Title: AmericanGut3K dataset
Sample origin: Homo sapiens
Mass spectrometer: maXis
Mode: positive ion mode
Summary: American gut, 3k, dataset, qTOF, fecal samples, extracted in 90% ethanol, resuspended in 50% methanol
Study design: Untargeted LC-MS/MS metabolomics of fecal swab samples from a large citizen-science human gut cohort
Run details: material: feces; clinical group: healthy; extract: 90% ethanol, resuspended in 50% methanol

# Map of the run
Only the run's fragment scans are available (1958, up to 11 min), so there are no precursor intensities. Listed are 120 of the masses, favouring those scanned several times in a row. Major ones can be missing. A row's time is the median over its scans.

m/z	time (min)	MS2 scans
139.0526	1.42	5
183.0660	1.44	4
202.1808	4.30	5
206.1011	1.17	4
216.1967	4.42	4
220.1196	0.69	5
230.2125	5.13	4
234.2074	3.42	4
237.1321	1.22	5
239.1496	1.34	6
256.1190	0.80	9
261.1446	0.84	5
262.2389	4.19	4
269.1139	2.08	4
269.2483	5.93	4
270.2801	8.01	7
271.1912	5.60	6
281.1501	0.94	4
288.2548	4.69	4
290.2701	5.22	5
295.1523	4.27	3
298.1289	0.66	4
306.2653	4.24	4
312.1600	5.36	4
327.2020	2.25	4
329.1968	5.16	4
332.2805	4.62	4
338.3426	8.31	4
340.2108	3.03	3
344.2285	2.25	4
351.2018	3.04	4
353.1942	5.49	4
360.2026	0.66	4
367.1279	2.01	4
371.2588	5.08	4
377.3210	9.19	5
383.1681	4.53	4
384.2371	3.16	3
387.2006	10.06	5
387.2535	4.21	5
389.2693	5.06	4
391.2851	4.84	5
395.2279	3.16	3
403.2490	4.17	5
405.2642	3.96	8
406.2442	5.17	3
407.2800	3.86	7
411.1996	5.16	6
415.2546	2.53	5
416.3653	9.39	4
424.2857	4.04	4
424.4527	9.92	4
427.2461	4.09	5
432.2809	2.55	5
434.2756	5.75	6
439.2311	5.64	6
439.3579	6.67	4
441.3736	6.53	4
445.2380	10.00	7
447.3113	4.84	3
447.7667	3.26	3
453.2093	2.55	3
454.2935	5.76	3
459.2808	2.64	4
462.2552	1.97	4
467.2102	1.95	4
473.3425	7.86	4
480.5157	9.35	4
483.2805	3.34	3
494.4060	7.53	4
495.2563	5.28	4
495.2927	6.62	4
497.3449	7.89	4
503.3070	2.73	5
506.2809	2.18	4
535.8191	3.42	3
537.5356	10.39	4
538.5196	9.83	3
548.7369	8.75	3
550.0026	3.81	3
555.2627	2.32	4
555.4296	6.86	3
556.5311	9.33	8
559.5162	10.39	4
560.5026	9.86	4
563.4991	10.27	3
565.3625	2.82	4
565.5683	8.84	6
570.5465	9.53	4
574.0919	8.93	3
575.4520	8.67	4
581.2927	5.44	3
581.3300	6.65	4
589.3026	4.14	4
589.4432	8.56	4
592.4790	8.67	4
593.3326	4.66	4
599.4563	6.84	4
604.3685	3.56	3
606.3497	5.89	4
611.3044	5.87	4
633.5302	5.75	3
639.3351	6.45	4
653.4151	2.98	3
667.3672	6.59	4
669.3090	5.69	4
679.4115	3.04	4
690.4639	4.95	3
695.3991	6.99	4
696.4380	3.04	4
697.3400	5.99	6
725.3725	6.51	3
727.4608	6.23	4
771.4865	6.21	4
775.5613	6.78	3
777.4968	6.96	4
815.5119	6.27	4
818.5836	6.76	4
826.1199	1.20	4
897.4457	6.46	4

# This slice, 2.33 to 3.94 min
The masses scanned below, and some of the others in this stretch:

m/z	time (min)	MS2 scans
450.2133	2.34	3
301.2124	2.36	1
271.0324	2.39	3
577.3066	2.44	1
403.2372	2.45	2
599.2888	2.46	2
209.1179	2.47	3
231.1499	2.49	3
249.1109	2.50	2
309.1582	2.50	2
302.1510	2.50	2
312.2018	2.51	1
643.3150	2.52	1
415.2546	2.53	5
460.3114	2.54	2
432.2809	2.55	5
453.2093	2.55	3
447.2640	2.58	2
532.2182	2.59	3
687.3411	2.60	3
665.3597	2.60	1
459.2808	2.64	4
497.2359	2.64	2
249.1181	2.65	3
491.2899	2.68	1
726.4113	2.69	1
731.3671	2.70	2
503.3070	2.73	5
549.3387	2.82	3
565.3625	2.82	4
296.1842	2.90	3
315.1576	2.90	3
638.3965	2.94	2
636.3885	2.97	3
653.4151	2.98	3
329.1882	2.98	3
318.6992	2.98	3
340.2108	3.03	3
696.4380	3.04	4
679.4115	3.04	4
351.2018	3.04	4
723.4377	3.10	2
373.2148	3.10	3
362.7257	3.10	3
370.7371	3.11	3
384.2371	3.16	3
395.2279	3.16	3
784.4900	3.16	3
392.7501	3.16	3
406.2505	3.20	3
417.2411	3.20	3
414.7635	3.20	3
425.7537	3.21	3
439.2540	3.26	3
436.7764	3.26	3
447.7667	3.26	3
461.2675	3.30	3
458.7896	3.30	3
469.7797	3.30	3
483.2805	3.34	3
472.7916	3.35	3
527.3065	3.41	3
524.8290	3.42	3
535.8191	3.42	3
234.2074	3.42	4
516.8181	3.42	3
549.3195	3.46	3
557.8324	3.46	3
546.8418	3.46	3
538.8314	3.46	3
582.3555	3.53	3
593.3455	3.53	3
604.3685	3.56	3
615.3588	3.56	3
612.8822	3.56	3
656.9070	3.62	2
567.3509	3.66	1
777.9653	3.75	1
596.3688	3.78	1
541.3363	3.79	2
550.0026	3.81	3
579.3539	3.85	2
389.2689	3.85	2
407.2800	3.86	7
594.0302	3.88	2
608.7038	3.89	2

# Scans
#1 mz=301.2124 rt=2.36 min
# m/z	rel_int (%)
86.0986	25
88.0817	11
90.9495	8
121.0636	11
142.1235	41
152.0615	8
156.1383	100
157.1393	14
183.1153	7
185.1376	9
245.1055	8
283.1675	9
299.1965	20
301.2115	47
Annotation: Likely formula C15H28N2O4 ([M+H]+, ion C15H29N2O4+).
Peak formulas, by exact mass: 142.1235: C8H16NO+; 156.1383: C9H18NO+; 301.2115: C15H29N2O4+ precursor

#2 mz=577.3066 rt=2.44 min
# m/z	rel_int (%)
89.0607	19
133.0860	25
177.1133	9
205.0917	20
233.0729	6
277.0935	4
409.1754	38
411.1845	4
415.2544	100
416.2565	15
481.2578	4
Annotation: Precursor loses C6H10O5 to 415.2544. By mass alone: 89.0607 C4H9O2+. Commonly read as 89.0607 (polyethylene glycol unit), though other structures fit.

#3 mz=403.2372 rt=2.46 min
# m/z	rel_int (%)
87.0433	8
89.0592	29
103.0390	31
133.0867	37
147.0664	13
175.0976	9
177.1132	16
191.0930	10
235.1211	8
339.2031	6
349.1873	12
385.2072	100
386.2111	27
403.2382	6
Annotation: Reads as magnesium adduct ion (MgC14H36N4O6Na+).

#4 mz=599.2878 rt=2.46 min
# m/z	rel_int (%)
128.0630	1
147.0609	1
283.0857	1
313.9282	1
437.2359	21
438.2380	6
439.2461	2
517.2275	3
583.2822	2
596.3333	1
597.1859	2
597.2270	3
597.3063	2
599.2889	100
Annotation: Likely formula C24H48O15 ([M+Na]+, ion C24H48NaO15+). This ion alone may not settle the call.
Peak formulas, by exact mass: 437.2359: C18H38NaO10+; 599.2889: C24H48NaO15+ precursor

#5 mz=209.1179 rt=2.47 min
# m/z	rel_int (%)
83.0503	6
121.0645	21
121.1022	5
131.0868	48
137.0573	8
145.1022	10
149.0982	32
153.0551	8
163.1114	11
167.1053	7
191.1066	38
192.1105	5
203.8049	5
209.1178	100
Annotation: [M+H-H2O]+ of C12H18O4; a weak lead is 12-hydroxyjasmonic acid, O=C(O)CC1CCC(=O)C1CC=CCCO or something close to it.
Peak formulas, by exact mass: 83.0503: C5H7O+; 121.0645: C8H9O+ (loss of C4H8O2); 121.1022: C9H13+ (loss of C3H4O3); 131.0868: C10H11+ (loss of C2H6O3); 145.1022: C11H13+ (loss of CH2O2 + H2O); 153.0551: C8H9O3+ (loss of C4H8); 163.1114: C11H15O+ (loss of CH2O2); 191.1066: C12H15O2+ (loss of H2O); 209.1178: C12H17O3+ precursor
Structure candidates for C12H18O4 [M+H-H2O]+, most likely first: 0.22 12-hydroxyjasmonic acid, O=C(O)CC1CCC(=O)C1CC=CCCO; 0.06 4'-hydroxyjasmonic acid, CC(O)C=CCC1C(=O)CCC1CC(=O)O; 0.72 something else

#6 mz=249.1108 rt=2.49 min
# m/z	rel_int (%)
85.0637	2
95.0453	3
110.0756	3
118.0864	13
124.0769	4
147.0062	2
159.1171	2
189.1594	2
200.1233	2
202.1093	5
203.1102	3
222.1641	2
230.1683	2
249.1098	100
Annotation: By mass alone: 159.1171 C12H15+, 124.0769 C7H10NO+, 118.0864 C5H12NO2+.

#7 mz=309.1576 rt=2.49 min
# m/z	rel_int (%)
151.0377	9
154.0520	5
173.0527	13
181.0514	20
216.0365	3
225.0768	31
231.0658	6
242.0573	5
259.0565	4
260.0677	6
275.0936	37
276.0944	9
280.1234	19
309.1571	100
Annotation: Unknown.

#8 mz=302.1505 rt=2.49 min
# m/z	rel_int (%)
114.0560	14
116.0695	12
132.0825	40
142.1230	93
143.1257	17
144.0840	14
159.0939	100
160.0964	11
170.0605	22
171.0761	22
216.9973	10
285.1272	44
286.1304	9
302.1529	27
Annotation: The ion is C16H20N3O3+. This scan alone may not settle the call.

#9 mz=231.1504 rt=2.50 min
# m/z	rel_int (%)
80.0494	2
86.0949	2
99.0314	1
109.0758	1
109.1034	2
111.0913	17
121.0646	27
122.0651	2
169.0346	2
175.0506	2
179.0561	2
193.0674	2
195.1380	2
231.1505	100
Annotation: Tentative composition C14H19N2O+. This scan alone may not settle the call.
Peak formulas, by exact mass: 80.0494: C5H6N+; 109.0758: C6H9N2+; 111.0913: C6H11N2+; 121.0646: C8H9O+; 231.1505: C14H19N2O+ precursor

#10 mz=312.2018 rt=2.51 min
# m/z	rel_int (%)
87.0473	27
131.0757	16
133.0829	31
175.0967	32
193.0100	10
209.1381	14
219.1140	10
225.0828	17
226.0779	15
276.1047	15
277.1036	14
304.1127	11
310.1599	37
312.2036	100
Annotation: Tentative composition C13H30NO7+. This scan alone may not settle the call. Much of the strong signal is not assigned to this ion.

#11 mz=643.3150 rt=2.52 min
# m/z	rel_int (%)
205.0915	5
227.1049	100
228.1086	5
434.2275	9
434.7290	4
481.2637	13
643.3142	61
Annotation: Likely formula C26H52O16 ([M+Na]+, ion C26H52NaO16+). This scan alone may not settle the call.
Peak formulas, by exact mass: 481.2637: C20H42NaO11+; 643.3142: C26H52NaO16+ precursor
Structure candidates for C26H52O16 [M+Na]+, most likely first: 0.11 OCCOCCOCCOCCOCCOCCOCCOCCOCCOCCOC1OC(CO)C(O)C(O)C1O (in silico); 0.03 OCCOCCOCCOCCOCCOCCOCCOCCOCCOCCOCC1OC(O)C(O)C(O)C1O; 0.86 something else

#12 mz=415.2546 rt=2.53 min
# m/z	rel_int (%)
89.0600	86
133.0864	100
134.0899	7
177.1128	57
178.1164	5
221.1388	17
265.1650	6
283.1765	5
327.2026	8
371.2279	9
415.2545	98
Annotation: Nonaethylene glycol, C18H38O10, [M+H]+, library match (level 2). SMILES O(CCOCCOCCOCCO)CCOCCOCCOCCOCCO.
Peak formulas, by exact mass: 89.0600: C4H9O2+ from *CCOCCO; 133.0864: C6H13O3+ from *CCOCCOCCO; 177.1128: C8H17O4+ from *CCOCCOCCOCCO; 221.1388: C10H21O5+ from *CCOCCOCCOCCOCCO; 265.1650: C12H25O6+ from *CCOCCOCCOCCOCCOCCO; 283.1765: C12H27O7+ from *OCCOCCOCCOCCOCCOCCO; 327.2026: C14H31O8+ from *OCCOCCOCCOCCOCCOCCOCCO; 371.2279: C16H35O9+ (loss of C2H4O); 415.2545: C18H39O10+ precursor

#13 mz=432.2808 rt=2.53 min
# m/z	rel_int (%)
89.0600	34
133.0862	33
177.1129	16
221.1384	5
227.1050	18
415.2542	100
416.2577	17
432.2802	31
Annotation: Appears at about the same time as scan 12, and the two masses fit one molecule, C18H38O10, as [M+H]+ there and [M+NH4]+ here. Likely Nonaethylene glycol, OCCOCCOCCOCCOCCOCCOCCOCCOCCO (C18H38O10, [M+NH4]+).
Peak formulas, by exact mass: 89.0600: C4H9O2+ from *CCOCCO; 133.0862: C6H13O3+ from *CCOCCOCCO; 177.1129: C8H17O4+ from *CCOCCOCCOCCO; 221.1384: C10H21O5+ from *CCOCCOCCOCCOCCO; 415.2542: C18H39O10+ (loss of NH3); 432.2802: C18H42NO10+ precursor
Structure candidates for C18H38O10 [M+NH4]+, most likely first: 0.87 Nonaethylene glycol, OCCOCCOCCOCCOCCOCCOCCOCCOCCO; 0.13 something else

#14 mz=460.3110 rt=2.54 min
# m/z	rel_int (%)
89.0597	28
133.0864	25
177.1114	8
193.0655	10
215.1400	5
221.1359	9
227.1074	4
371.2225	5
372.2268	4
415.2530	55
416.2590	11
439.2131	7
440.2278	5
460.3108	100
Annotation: Tentative composition C20H46NO10+. This scan alone may not settle the call.
Peak formulas, by exact mass: 89.0597: C4H9O2+; 133.0864: C6H13O3+; 227.1074: C15H15O2+; 415.2530: C18H39O10+ (loss of C2H7N); 460.3108: C20H46NO10+ precursor
Structure candidates for C20H42O10 [M+NH4]+, most likely first: 0.34 PEG-10EO, CCOCCOCCOCCOCCOCCOCCOCCOCCOCCO; 0.66 something else

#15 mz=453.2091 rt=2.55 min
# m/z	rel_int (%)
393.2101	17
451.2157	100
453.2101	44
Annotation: Comes out with scan 12, and the two masses fit one molecule, C18H38O10, as [M+H]+ there and [M+K]+ here. That would make the ion C18H38KO10+.

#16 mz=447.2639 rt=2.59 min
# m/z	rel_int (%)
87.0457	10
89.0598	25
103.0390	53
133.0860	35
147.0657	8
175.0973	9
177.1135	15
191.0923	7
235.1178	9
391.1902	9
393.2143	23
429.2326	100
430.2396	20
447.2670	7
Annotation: Precursor loses NH3 to 430.2396. By mass alone: 103.0390 C4H7O3+, 89.0598 C4H9O2+. Commonly read as 89.0598 (polyethylene glycol unit), though other structures fit. Candidate ion formulas, none certain: C20H39N4O5S+, score 0.43.

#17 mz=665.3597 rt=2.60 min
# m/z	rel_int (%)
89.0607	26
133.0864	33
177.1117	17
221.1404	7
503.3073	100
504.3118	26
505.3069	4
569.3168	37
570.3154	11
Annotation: Likely formula C28H56O17 ([M+H]+, ion C28H57O17+).
Peak formulas, by exact mass: 89.0607: C4H9O2+; 133.0864: C6H13O3+; 177.1117: C8H17O4+; 503.3073: C22H47O12+; 569.3168: C26H49O13+
Structure candidates for C28H56O17 [M+H]+, most likely first: 0.22 OCCOCCOCCOCCOCCOCCOCCOCCOCCOCCOCCOC1OC(CO)C(O)C(O)C1O (in silico); 0.78 something else

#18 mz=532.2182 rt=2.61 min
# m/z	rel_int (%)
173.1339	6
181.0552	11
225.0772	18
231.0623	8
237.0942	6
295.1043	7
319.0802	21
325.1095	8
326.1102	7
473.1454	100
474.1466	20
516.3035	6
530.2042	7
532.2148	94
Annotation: Precursor loses C3H9N to 473.1454. By mass alone: 173.1339 C13H17+.

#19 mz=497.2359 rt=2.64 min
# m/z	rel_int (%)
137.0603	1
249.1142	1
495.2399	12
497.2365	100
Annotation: The ion is C20H42KO11+. This ion alone may not settle the call.

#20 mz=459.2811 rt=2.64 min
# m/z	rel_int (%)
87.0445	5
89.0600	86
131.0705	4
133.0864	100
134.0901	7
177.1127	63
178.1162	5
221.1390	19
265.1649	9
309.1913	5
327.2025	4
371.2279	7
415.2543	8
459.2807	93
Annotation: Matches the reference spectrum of decaethylene glycol. Formula C20H42O11, ion [M+H]+, structure O(CCOCCOCCO)CCOCCOCCOCCOCCOCCOCCO.
Peak formulas, by exact mass: 87.0445: C4H7O2+; 89.0600: C4H9O2+ from *CCOCCO; 131.0705: C6H11O3+; 133.0864: C6H13O3+ from *CCOCCOCCO; 177.1127: C8H17O4+ from *CCOCCOCCOCCO; 221.1390: C10H21O5+ from *CCOCCOCCOCCOCCO; 265.1649: C12H25O6+ from *CCOCCOCCOCCOCCOCCO; 309.1913: C14H29O7+ from *CCOCCOCCOCCOCCOCCOCCO; 327.2025: C14H31O8+ from *OCCOCCOCCOCCOCCOCCOCCO; 371.2279: C16H35O9+ from *OCCOCCOCCOCCOCCOCCOCCOCCO; 415.2543: C18H39O10+ (loss of C2H4O); 459.2807: C20H43O11+ precursor

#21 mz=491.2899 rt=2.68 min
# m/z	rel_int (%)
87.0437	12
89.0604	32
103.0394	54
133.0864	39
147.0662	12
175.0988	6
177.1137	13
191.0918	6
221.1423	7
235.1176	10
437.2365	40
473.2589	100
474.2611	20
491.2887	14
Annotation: Tentative composition C28H44O5P+. This spectrum alone may not be enough to confirm it.

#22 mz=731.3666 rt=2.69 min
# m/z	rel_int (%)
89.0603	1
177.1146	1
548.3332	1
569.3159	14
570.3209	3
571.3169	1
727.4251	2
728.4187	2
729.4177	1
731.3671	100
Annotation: Tentative composition C30H60NaO18+. This ion alone may not settle the call.
Peak formulas, by exact mass: 89.0603: C4H9O2+; 569.3159: C24H50NaO13+; 731.3671: C30H60NaO18+ precursor

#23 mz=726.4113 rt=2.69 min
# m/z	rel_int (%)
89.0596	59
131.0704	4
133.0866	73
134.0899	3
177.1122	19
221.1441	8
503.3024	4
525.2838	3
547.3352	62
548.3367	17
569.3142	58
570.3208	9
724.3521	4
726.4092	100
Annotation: Tentative composition C30H64NO18+. This ion alone may not settle the call.
Peak formulas, by exact mass: 89.0596: C4H9O2+; 131.0704: C6H11O3+; 133.0866: C6H13O3+; 177.1122: C8H17O4+; 547.3352: C24H51O13+; 726.4092: C30H64NO18+ precursor

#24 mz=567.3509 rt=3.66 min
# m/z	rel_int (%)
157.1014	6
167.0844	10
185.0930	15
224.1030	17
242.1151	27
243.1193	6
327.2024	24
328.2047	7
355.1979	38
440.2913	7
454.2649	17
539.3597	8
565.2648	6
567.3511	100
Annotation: Likely formula C27H46N6O7 ([M+H]+, ion C27H47N6O7+).
Peak formulas, by exact mass: 157.1014: C12H13+; 185.0930: C8H13N2O3+; 224.1030: C10H14N3O3+; 242.1151: C10H16N3O4+; 327.2024: C15H27N4O4+; 355.1979: C16H27N4O5+; 440.2913: C26H38N3O3+; 454.2649: C21H36N5O6+; 539.3597: C26H47N6O6+ (loss of CO); 567.3511: C27H47N6O7+ precursor
Structure candidates for C27H46N6O7 [M+H]+, most likely first: 0.09 Cyclo(glycylleucylvalylleucylprolylseryl), CC(C)CC1N=C(O)C(C(C)C)N=C(O)C(CC(C)C)N=C(O)CN=C(O)C(CO)N=C(O)C2CCCN2C1=O; 0.06 CCC(C)C1NC(=O)CNC(=O)C(CO)NC(=O)C2CCCN2C(=O)C(C(C)CC)NC(=O)C(C(C)C)NC1=O (in silico); 0.85 something else

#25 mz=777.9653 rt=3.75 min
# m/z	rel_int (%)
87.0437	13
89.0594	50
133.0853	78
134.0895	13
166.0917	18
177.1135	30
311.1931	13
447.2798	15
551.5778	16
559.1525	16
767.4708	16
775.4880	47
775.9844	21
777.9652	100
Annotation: By mass alone: 89.0594 C4H9O2+, 87.0437 C4H7O2+. Commonly read as 89.0594 (polyethylene glycol unit), though other structures fit.

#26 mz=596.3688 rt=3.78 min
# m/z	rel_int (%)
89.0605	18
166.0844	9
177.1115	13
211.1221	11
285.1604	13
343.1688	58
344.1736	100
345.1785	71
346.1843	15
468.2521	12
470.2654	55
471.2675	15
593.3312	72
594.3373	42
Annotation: By mass alone: 89.0605 C4H9O2+. Commonly read as 89.0605 (polyethylene glycol unit), though other structures fit.

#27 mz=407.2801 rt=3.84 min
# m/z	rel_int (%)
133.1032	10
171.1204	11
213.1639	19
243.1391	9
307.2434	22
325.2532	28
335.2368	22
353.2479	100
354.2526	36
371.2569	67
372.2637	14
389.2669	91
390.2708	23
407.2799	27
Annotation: The ion is C24H39O5+. This scan alone may not settle the call.

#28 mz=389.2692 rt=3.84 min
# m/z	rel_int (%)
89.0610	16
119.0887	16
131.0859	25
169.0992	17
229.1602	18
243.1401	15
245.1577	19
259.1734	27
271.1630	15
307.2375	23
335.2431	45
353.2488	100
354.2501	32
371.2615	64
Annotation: The ion is C24H37O4+. Possibly formed in the source.

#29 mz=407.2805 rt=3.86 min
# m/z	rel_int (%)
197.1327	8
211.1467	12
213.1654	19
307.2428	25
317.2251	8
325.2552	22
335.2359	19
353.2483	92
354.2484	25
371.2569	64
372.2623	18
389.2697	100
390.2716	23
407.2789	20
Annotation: Likely 3-alpha-7-beta-12-keto, CC(CCC(=O)O)C1CCC2C3C(O)CC4CC(O)CCC4(C)C3CC(=O)C12C or a close isomer (C24H38O5, [M+H]+). Likely class: Steroids and steroid derivatives. This scan alone may not settle the call.
Peak formulas, by exact mass: 197.1327: C15H17+; 213.1654: C16H21+; 307.2428: C23H31+; 325.2552: C23H33O+; 353.2483: C24H33O2+ (loss of 3 H2O); 389.2697: C24H37O4+ (loss of H2O); 407.2789: C24H39O5+ precursor
Structure candidates for C24H38O5 [M+H]+, most likely first: 0.38 3-alpha-7-beta-12-keto, CC(CCC(=O)O)C1CCC2C3C(O)CC4CC(O)CCC4(C)C3CC(=O)C12C; 0.07 3alpha,12beta-Dihydroxy-11-oxo-5beta-cholan-24-oic Acid, CC(CCC(=O)O)C1CCC2C3CCC4CC(O)CCC4(C)C3C(=O)C(O)C12C; 0.03 CC(CCC(=O)O)C1CC(=O)C2C3CCC4CC(O)CCC4(C)C3CC(O)C12C; 0.52 something else

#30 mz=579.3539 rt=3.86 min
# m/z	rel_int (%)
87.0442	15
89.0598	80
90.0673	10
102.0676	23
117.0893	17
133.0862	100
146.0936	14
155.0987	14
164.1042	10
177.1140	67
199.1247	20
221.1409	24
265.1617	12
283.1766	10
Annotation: Tentative composition C32H51O9+. This scan alone may not settle the call.
Peak formulas, by exact mass: 87.0442: C4H7O2+; 283.1766: C12H27O7+

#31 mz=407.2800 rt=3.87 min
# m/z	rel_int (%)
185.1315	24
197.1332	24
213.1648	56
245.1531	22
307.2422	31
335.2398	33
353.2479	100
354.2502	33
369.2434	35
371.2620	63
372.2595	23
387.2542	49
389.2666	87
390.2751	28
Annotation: Tentatively 3-alpha-7-beta-12-keto, CC(CCC(=O)O)C1CCC2C3C(O)CC4CC(O)CCC4(C)C3CC(=O)C12C (C24H38O5, [M+H]+).

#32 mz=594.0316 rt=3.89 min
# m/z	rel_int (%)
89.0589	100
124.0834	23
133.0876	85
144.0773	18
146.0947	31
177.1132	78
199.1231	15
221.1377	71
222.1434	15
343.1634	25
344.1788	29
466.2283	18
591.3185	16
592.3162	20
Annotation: Tentative composition C25H20BrF3N3O4S+. This ion alone may not settle the call.

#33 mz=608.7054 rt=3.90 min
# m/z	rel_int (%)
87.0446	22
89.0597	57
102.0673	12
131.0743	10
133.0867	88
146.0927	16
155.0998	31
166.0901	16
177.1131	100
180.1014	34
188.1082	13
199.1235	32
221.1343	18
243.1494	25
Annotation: By mass alone: 133.0867 C6H13O3+, 89.0597 C4H9O2+, 87.0446 C4H7O2+. Commonly read as 133.0867 (polyethylene glycol unit), 89.0597 (polyethylene glycol unit), though other structures fit.

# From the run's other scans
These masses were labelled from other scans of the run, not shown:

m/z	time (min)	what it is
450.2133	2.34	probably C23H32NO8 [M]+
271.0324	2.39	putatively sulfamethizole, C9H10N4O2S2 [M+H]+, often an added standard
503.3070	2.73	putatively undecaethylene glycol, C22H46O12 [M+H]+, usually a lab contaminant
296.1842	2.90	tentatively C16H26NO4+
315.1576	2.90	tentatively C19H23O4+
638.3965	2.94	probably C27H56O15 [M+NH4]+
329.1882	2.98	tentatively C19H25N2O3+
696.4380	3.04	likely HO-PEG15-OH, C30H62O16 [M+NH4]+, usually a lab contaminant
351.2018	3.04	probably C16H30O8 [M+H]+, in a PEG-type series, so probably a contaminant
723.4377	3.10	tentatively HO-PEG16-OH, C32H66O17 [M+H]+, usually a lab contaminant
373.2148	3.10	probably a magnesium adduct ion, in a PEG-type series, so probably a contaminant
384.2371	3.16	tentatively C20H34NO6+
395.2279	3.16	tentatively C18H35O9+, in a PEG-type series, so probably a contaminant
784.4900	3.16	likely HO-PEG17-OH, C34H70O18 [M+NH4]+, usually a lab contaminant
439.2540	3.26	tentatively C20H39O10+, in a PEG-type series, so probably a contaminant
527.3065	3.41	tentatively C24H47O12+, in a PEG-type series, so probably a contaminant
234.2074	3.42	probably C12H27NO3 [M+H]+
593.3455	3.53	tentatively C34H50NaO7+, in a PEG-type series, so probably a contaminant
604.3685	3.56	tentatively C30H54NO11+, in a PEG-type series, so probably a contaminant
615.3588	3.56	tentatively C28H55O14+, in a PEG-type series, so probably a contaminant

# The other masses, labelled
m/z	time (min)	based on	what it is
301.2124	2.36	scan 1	probably C15H28N2O4 [M+H]+
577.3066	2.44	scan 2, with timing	probably [M+H]+ of the molecule that gives 599.2888 (C24H48O15), in a PEG-type series, so probably a contaminant
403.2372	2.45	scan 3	probably a magnesium adduct ion
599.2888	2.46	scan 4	probably C24H48O15 [M+Na]+, in a PEG-type series, so probably a contaminant
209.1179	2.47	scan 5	tentatively 12-hydroxyjasmonic acid or an isomer, C12H18O4 [M+H-H2O]+
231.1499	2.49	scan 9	tentatively C14H19N2O+
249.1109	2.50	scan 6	unlabelled
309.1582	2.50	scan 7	unlabelled
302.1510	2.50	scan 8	probably C16H20N3O3+
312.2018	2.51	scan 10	tentatively C13H30NO7+ (the spectrum may be mixed)
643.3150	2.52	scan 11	probably C26H52O16 [M+Na]+, in a PEG-type series, so probably a contaminant
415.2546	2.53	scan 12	putatively Nonaethylene glycol, C18H38O10 [M+H]+, usually a lab contaminant
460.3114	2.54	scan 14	tentatively C20H46NO10+
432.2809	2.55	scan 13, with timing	probably [M+NH4]+ of the molecule that gives 415.2546 (putatively Nonaethylene glycol), usually a lab contaminant
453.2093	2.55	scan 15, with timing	probably [M+K]+ of the molecule that gives 415.2546 (putatively Nonaethylene glycol), usually a lab contaminant
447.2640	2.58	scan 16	unlabelled
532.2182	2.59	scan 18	unlabelled
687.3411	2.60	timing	probably [M+Na]+ of the molecule that gives 665.3597 (C28H56O17)
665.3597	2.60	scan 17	probably C28H56O17 [M+H]+
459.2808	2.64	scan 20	putatively decaethylene glycol, C20H42O11 [M+H]+, usually a lab contaminant
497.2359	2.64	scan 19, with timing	probably [M+K]+ of the molecule that gives 459.2808 (putatively decaethylene glycol), usually a lab contaminant
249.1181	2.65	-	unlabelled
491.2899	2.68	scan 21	tentatively C28H44O5P+
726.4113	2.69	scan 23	tentatively C30H64NO18+
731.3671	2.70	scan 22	tentatively C30H60NaO18+, in a PEG-type series, so probably a contaminant
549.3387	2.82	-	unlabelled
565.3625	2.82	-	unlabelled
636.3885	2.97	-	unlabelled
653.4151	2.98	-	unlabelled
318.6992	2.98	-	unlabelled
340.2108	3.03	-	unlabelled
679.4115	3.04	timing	probably [M+H]+ of the molecule that gives 696.4380 (likely HO-PEG15-OH), usually a lab contaminant
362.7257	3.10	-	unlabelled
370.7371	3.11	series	probably a PEG-type polymer or detergent, in a series with steps of C2H4O
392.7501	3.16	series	probably a PEG-type polymer or detergent, in a series with steps of C2H4O
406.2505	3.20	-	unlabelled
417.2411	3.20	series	probably a PEG-type polymer or detergent, in a series with steps of C2H4O
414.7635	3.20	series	probably a PEG-type polymer or detergent, in a series with steps of C2H4O
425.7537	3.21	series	probably a PEG-type polymer or detergent, in a series with steps of C2H4O
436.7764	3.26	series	probably a PEG-type polymer or detergent, in a series with steps of C2H4O
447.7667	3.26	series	probably a PEG-type polymer or detergent, in a series with steps of C2H4O
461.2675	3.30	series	probably a PEG-type polymer or detergent, in a series with steps of C2H4O
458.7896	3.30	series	probably a PEG-type polymer or detergent, in a series with steps of C2H4O
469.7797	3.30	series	probably a PEG-type polymer or detergent, in a series with steps of C2H4O
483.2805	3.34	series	probably a PEG-type polymer or detergent, in a series with steps of C2H4O
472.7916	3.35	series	probably a PEG-type polymer or detergent, in a series with steps of C2H4O
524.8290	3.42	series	probably a PEG-type polymer or detergent, in a series with steps of C2H4O
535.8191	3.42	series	probably a PEG-type polymer or detergent, in a series with steps of C2H4O
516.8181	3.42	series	probably a PEG-type polymer or detergent, in a series with steps of C2H4O
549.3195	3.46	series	probably a PEG-type polymer or detergent, in a series with steps of C2H4O
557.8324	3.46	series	probably a PEG-type polymer or detergent, in a series with steps of C2H4O
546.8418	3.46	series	probably a PEG-type polymer or detergent, in a series with steps of C2H4O
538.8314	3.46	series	probably a PEG-type polymer or detergent, in a series with steps of C2H4O
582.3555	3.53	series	probably a PEG-type polymer or detergent, in a series with steps of C2H4O
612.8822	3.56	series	probably a PEG-type polymer or detergent, in a series with steps of C2H4O
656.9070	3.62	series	probably a PEG-type polymer or detergent, in a series with steps of C2H4O
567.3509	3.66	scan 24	probably C27H46N6O7 [M+H]+
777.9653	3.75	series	probably a PEG-type polymer or detergent, in a series with steps of C2H4O
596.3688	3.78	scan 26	unlabelled
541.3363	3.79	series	probably a PEG-type polymer or detergent, in a series with steps of C2H4O
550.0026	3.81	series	probably a PEG-type polymer or detergent, in a series with steps of C2H4O
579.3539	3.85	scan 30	tentatively C32H51O9+, in a PEG-type series, so probably a contaminant
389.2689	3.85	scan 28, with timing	probably [M+H-H2O]+ of the molecule that gives 407.2800 (likely 3-alpha-7-beta-12-keto or an isomer)
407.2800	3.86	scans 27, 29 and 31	likely 3-alpha-7-beta-12-keto or an isomer, C24H38O5 [M+H]+
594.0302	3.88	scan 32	tentatively C25H20BrF3N3O4S+
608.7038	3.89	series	probably a PEG-type polymer or detergent, in a series with steps of C2H4O

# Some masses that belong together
- At 2.46 min, 2 masses probably come from one molecule, C24H48O15, in a PEG-type series, so probably a contaminant: 599.2888 [M+Na]+ and 577.3066 [M+H]+.
- At 2.53 min, 3 masses probably come from one molecule, putatively Nonaethylene glycol (C18H38O10), usually a lab contaminant: 415.2546 [M+H]+, 432.2809 [M+NH4]+ and 453.2093 [M+K]+.
- At 2.60 min, 2 masses probably come from one molecule, C28H56O17: 665.3597 [M+H]+ and 687.3411 [M+Na]+.
- At 2.64 min, 2 masses probably come from one molecule, putatively decaethylene glycol (C20H42O11), usually a lab contaminant: 459.2808 [M+H]+ and 497.2359 [M+K]+.
- At 3.04 min, 2 masses probably come from one molecule, likely HO-PEG15-OH (C30H62O16), usually a lab contaminant: 696.4380 [M+NH4]+ and 679.4115 [M+H]+.
- At 3.86 min, 2 masses probably come from one molecule, likely 3-alpha-7-beta-12-keto or an isomer (C24H38O5): 407.2800 [M+H]+ and 389.2689 [M+H-H2O]+.